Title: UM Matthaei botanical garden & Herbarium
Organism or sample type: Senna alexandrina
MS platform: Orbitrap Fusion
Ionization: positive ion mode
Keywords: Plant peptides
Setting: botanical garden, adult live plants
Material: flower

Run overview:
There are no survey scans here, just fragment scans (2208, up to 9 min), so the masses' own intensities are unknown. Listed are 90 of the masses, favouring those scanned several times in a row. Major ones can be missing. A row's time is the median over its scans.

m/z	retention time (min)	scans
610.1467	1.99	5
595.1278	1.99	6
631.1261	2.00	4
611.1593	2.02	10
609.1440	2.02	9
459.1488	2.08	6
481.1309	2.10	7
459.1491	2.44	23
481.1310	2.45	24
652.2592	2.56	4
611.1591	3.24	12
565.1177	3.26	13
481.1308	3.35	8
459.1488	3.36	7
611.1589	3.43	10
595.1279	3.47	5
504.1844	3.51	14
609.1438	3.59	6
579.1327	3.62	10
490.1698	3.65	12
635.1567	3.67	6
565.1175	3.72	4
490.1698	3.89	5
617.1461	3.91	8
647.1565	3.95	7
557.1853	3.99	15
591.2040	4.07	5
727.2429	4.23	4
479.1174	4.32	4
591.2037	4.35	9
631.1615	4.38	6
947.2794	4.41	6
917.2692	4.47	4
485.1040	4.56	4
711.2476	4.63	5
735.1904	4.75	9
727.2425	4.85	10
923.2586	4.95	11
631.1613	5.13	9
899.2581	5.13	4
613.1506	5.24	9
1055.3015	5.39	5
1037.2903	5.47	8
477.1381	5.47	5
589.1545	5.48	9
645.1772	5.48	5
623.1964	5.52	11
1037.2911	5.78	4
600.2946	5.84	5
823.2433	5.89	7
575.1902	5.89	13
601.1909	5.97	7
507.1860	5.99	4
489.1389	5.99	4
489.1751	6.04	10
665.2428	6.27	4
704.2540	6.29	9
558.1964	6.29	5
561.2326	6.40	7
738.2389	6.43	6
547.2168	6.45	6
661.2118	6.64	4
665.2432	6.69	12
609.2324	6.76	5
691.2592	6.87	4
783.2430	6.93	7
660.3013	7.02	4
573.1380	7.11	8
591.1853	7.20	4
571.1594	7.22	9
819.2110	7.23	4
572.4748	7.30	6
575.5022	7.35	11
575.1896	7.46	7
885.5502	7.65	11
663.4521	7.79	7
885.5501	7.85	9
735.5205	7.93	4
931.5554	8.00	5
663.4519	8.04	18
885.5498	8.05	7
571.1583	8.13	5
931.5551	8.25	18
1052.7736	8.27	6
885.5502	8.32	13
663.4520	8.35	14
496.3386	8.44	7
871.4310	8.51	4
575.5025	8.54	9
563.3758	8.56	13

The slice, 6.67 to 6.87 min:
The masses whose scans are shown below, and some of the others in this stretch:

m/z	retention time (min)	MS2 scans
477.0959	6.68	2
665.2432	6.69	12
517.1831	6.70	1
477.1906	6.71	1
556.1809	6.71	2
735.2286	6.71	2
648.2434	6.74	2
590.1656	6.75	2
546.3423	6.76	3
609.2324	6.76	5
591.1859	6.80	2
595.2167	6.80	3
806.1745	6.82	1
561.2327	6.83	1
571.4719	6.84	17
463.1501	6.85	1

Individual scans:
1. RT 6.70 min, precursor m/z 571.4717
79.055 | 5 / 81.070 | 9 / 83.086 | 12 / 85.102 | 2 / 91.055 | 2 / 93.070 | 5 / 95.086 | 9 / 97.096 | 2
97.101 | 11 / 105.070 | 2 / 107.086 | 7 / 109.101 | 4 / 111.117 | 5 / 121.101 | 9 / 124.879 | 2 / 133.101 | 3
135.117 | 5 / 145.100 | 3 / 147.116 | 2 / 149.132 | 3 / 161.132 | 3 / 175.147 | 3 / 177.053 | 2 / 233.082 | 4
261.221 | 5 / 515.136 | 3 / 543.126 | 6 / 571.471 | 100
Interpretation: Ion formula probably C37H63O4+.
Assigned peaks: 79.055: C6H7+ | 81.070: C6H9+ | 83.086: C6H11+ | 85.102: C6H13+ | 91.055: C7H7+ | 93.070: C7H9+ | 95.086: C7H11+ | 97.101: C7H13+ | 105.070: C8H9+ | 107.086: C8H11+ | 109.101: C8H13+ | 111.117: C8H15+ | 121.101: C9H13+ | 133.101: C10H13+ | 135.117: C10H15+ | 145.100: C11H13+ | 147.116: C11H15+ | 149.132: C11H17+ | 161.132: C12H17+ | 233.082: C13H13O4+ | 261.221: C18H29O+ | 571.471: C37H63O4+ (precursor)

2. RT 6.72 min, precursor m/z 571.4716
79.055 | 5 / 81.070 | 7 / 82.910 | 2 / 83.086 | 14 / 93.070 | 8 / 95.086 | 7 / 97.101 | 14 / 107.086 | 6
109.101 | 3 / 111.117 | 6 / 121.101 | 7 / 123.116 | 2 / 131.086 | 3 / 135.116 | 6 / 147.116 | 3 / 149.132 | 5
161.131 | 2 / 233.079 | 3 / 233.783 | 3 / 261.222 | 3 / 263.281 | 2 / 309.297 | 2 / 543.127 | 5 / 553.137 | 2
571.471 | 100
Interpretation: Ion formula probably C37H63O4+.
Assigned peaks: 79.055: C6H7+ | 81.070: C6H9+ | 83.086: C6H11+ | 93.070: C7H9+ | 95.086: C7H11+ | 97.101: C7H13+ | 107.086: C8H11+ | 109.101: C8H13+ | 111.117: C8H15+ | 121.101: C9H13+ | 123.116: C9H15+ | 131.086: C10H11+ | 135.116: C10H15+ | 147.116: C11H15+ | 149.132: C11H17+ | 261.222: C18H29O+ | 571.471: C37H63O4+ (precursor)

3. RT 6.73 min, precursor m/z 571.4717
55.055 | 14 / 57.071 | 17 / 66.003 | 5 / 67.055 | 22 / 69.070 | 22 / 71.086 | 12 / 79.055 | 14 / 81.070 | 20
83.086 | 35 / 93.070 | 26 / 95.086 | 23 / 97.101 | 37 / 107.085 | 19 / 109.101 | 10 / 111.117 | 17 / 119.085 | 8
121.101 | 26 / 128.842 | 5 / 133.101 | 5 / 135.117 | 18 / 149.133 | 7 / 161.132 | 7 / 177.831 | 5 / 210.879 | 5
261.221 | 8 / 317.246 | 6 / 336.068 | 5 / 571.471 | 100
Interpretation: Ion formula probably C37H63O4+.
Assigned peaks: 55.055: C4H7+ | 57.071: C4H9+ | 67.055: C5H7+ | 69.070: C5H9+ | 71.086: C5H11+ | 79.055: C6H7+ | 81.070: C6H9+ | 83.086: C6H11+ | 93.070: C7H9+ | 95.086: C7H11+ | 97.101: C7H13+ | 107.085: C8H11+ | 109.101: C8H13+ | 111.117: C8H15+ | 119.085: C9H11+ | 121.101: C9H13+ | 133.101: C10H13+ | 135.117: C10H15+ | 149.133: C11H17+ | 161.132: C12H17+ | 261.221: C18H29O+ | 571.471: C37H63O4+ (precursor)

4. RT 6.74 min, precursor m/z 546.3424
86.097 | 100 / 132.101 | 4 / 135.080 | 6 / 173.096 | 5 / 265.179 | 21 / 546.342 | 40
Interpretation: Ion formula probably C31H48NO7+. Estimated probability 0.68.
Assigned peaks: 86.097: C5H12N+ | 135.080: C9H11O+ | 173.096: C12H13O+ | 265.179: C16H25O3+ | 546.342: C31H48NO7+ (precursor)

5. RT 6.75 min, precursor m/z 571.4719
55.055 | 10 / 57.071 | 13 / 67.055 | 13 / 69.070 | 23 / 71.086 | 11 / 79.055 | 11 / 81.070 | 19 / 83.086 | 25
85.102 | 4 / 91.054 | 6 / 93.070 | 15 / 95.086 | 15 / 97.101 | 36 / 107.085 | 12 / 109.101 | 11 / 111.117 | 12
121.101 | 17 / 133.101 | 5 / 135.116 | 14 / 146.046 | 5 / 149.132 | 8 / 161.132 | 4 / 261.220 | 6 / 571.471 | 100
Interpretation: Ion formula probably C37H63O4+.
Assigned peaks: 55.055: C4H7+ | 57.071: C4H9+ | 67.055: C5H7+ | 69.070: C5H9+ | 71.086: C5H11+ | 79.055: C6H7+ | 81.070: C6H9+ | 83.086: C6H11+ | 85.102: C6H13+ | 91.054: C7H7+ | 93.070: C7H9+ | 95.086: C7H11+ | 97.101: C7H13+ | 107.085: C8H11+ | 109.101: C8H13+ | 111.117: C8H15+ | 121.101: C9H13+ | 133.101: C10H13+ | 135.116: C10H15+ | 149.132: C11H17+ | 161.132: C12H17+ | 571.471: C37H63O4+ (precursor)

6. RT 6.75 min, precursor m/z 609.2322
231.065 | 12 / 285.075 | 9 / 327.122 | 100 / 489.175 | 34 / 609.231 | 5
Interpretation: Ion formula probably C31H38NaO11+. This ion alone may not settle the call. Estimated probability 0.61.
Assigned peaks: 231.065: C13H11O4+ | 609.231: C31H38NaO11+ (precursor)

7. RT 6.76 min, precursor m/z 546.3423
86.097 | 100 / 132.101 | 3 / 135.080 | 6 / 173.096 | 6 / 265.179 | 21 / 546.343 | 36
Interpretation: Ion formula probably C31H48NO7+. Estimated probability 0.68.
Assigned peaks: 86.097: C5H12N+ | 135.080: C9H11O+ | 173.096: C12H13O+ | 265.179: C16H25O3+ | 546.343: C31H48NO7+ (precursor)

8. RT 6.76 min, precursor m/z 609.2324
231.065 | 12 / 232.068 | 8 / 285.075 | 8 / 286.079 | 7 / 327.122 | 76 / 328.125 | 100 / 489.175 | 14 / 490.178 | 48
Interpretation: Ion formula probably C31H38NaO11+. This ion alone may not settle the call. Estimated probability 0.53.
Assigned peaks: 231.065: C13H11O4+ | 328.125: C26H16+•

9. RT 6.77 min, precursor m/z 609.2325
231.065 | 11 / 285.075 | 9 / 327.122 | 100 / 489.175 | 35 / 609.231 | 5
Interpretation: Ion formula probably C31H38NaO11+. This ion alone may not settle the call. Estimated probability 0.58.
Assigned peaks: 231.065: C13H11O4+ | 285.075: C16H13O5+ | 609.231: C31H38NaO11+ (precursor)

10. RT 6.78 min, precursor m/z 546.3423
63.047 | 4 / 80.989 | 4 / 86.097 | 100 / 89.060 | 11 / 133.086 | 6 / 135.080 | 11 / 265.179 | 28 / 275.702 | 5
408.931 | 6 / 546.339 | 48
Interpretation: Ion formula probably C31H48NO7+. Estimated probability 0.68.
Assigned peaks: 86.097: C5H12N+ | 135.080: C9H11O+ | 265.179: C16H25O3+ | 546.339: C31H48NO7+ (precursor)

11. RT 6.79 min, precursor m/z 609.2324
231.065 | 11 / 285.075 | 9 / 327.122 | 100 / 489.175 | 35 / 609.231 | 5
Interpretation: Ion formula probably C31H38NaO11+. This ion alone may not settle the call. Estimated probability 0.63.
Assigned peaks: 231.065: C13H11O4+ | 285.075: C16H13O5+ | 609.231: C31H38NaO11+ (precursor)

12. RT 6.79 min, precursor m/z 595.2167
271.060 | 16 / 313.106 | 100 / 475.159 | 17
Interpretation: Tentative formulas, best first: C32H35O11+, score 0.68. If right, neutral C32H34O11, [M+H]+. Under C32H35O11+: peaks explained: 475.159 C24H27O10+, 313.106 C18H17O5+, 271.060 C15H11O5+.

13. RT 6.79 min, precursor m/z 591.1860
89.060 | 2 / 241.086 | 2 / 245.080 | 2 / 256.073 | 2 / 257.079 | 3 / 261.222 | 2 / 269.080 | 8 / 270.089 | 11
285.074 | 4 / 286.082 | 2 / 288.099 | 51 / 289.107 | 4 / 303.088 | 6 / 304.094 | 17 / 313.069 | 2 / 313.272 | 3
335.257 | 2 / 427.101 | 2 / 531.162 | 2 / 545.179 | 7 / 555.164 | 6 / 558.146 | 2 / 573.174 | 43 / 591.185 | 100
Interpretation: C32H31O11+; most likely C32H30O11 as [M+H]+. No structure assigned. Estimated probability 0.94.
Assigned peaks: 269.080: C16H13O4+ | 270.089: C16H14O4+• | 288.099: C16H16O5+• | 289.107: C16H17O5+ | 303.088: C16H15O6+ | 304.094: C16H16O6+• | 545.179: C31H29O9+ (CH2O2 lost) | 555.164: C32H27O9+ (2 H2O lost) | 573.174: C32H29O10+ (H2O lost) | 591.185: C32H31O11+ (precursor)

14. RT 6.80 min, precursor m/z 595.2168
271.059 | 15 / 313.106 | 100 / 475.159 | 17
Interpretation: Tentative formulas, best first: C32H35O11+, score 0.63. If right, neutral C32H34O11, [M+H]+. Under C32H35O11+: assigned product ions: 475.159 C24H27O10+, 313.106 C18H17O5+, 271.059 C15H11O5+.

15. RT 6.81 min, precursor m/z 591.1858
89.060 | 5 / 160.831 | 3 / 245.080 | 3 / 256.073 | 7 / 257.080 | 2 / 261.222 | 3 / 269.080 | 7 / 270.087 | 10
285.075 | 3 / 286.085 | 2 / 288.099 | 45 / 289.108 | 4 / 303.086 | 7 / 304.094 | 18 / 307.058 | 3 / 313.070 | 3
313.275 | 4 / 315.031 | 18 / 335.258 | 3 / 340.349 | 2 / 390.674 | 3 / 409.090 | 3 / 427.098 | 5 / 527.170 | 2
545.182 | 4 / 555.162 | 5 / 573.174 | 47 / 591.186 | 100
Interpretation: C32H31O11+; most likely C32H30O11 as [M+H]+. No structure assigned. Estimated probability 0.93.
Assigned peaks: 89.060: C4H9O2+ | 245.080: C14H13O4+ | 256.073: C15H12O4+• | 257.080: C15H13O4+ | 269.080: C16H13O4+ | 285.075: C16H13O5+ | 288.099: C16H16O5+• | 289.108: C16H17O5+ | 303.086: C16H15O6+ | 304.094: C16H16O6+• | 313.070: C17H13O6+ | 427.098: C29H15O4+ | 527.170: C31H27O8+ (CH2O2 + H2O lost) | 545.182: C31H29O9+ (CH2O2 lost) | 573.174: C32H29O10+ (H2O lost) | 591.186: C32H31O11+ (precursor)

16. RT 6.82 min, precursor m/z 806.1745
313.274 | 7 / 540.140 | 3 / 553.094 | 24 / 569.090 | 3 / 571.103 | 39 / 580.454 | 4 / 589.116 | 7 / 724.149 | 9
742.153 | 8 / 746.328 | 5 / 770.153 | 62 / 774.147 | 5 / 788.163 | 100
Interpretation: Neutral losses: H2O to 788.163, 2 H2O to 770.153.

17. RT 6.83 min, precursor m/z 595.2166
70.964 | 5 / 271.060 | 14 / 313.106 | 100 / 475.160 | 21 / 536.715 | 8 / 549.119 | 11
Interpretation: Tentative formulas, best first: C32H35O11+, score 0.41.

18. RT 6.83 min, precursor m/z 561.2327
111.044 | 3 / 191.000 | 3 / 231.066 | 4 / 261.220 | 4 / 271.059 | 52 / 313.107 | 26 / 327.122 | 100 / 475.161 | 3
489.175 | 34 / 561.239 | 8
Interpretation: Ion formula probably C29H37O11+. Estimated probability 0.52.
Assigned peaks: 231.066: C13H11O4+ | 271.059: C15H11O5+ | 313.107: C18H17O5+ | 327.122: C19H19O5+ | 489.175: C25H29O10+ (C4H8O lost) | 561.239: C29H37O11+ (precursor)

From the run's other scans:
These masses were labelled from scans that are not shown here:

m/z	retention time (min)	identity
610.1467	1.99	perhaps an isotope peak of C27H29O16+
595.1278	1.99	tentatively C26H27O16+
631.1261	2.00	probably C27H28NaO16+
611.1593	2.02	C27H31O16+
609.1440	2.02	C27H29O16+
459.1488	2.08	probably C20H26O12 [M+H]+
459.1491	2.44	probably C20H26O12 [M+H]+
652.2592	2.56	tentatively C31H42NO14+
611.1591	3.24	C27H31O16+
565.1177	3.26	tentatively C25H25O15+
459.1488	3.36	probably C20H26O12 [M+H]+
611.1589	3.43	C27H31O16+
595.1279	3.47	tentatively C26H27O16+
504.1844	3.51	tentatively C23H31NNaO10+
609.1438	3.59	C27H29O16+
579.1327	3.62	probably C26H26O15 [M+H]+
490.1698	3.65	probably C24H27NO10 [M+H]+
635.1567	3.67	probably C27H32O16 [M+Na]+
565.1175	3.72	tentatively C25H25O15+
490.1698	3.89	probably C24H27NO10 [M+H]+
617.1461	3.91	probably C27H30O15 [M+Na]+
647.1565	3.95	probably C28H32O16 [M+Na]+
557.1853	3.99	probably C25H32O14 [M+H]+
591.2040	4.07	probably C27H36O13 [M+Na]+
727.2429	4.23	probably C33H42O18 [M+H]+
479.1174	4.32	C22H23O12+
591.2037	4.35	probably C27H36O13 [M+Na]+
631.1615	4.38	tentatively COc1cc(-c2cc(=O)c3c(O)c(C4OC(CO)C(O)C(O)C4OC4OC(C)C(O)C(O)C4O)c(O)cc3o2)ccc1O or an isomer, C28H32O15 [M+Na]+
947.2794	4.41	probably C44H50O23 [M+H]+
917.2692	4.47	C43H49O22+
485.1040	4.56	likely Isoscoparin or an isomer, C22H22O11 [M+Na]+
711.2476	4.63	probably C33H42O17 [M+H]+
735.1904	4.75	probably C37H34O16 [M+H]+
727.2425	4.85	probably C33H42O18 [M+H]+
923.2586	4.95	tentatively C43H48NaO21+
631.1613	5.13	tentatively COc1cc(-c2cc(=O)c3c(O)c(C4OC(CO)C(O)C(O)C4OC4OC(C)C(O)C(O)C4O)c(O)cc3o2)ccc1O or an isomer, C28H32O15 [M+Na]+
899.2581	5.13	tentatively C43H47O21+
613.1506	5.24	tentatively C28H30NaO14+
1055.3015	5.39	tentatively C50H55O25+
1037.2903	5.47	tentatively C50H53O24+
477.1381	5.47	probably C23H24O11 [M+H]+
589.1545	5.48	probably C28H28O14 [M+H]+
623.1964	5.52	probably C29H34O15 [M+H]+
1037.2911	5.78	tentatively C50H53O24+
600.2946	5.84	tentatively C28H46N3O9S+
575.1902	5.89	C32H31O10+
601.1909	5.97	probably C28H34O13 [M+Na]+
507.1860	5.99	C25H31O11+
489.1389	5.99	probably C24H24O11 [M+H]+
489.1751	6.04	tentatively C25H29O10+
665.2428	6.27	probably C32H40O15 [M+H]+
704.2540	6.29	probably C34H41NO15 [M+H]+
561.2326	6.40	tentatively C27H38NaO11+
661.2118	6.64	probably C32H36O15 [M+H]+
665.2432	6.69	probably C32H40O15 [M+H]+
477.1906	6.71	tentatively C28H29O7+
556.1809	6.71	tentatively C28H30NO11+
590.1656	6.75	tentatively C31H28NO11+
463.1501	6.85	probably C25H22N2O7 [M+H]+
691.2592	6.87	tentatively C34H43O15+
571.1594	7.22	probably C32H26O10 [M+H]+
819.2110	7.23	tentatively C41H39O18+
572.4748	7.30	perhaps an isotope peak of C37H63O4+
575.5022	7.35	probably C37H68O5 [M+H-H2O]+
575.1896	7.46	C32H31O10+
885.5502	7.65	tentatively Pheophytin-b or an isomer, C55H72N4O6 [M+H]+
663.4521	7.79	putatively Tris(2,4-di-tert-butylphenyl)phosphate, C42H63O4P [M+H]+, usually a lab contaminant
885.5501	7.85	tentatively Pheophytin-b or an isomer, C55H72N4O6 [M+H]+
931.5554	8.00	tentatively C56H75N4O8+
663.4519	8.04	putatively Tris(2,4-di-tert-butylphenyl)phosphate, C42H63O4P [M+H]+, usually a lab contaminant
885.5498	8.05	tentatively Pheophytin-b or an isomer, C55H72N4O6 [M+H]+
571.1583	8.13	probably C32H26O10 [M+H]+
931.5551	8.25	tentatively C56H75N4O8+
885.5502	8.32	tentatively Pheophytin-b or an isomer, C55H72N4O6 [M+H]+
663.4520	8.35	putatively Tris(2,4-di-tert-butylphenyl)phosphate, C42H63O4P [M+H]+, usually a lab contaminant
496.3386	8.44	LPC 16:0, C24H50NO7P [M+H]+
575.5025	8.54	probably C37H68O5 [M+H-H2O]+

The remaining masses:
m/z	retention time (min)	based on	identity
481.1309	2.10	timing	probably [M+Na]+ of the molecule that gives 459.1488 (C20H26O12)
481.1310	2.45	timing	probably [M+Na]+ of the molecule that gives 459.1491 (C20H26O12)
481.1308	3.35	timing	probably [M+Na]+ of the molecule that gives 459.1488 (C20H26O12)
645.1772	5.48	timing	probably [M+Na]+ of the molecule that gives 623.1964 (C29H34O15)
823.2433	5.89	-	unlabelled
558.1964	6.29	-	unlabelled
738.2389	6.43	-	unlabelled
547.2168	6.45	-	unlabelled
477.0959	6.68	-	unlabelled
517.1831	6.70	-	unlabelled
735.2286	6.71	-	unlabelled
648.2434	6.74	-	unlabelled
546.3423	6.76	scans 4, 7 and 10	tentatively C31H48NO7+
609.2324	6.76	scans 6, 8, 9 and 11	tentatively C31H38NaO11+
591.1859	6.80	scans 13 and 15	probably C32H30O11 [M+H]+
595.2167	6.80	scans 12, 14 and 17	unlabelled
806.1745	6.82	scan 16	unlabelled
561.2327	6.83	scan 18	tentatively C29H37O11+
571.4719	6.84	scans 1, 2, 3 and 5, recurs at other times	tentatively C37H63O4+ (perhaps background, or a peak's tail)
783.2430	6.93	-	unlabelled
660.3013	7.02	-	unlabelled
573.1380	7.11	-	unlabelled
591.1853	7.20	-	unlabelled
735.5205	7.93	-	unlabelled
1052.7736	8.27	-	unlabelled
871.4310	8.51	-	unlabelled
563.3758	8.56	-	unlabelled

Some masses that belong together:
- At 2.08 min, 2 masses probably come from one molecule, C20H26O12: 459.1488 [M+H]+ and 481.1309 [M+Na]+.
- At 2.44 min, 2 masses probably come from one molecule, C20H26O12: 459.1491 [M+H]+ and 481.1310 [M+Na]+.
- At 3.36 min, 2 masses probably come from one molecule, C20H26O12: 459.1488 [M+H]+ and 481.1308 [M+Na]+.
- At 5.52 min, 2 masses probably come from one molecule, C29H34O15: 623.1964 [M+H]+ and 645.1772 [M+Na]+.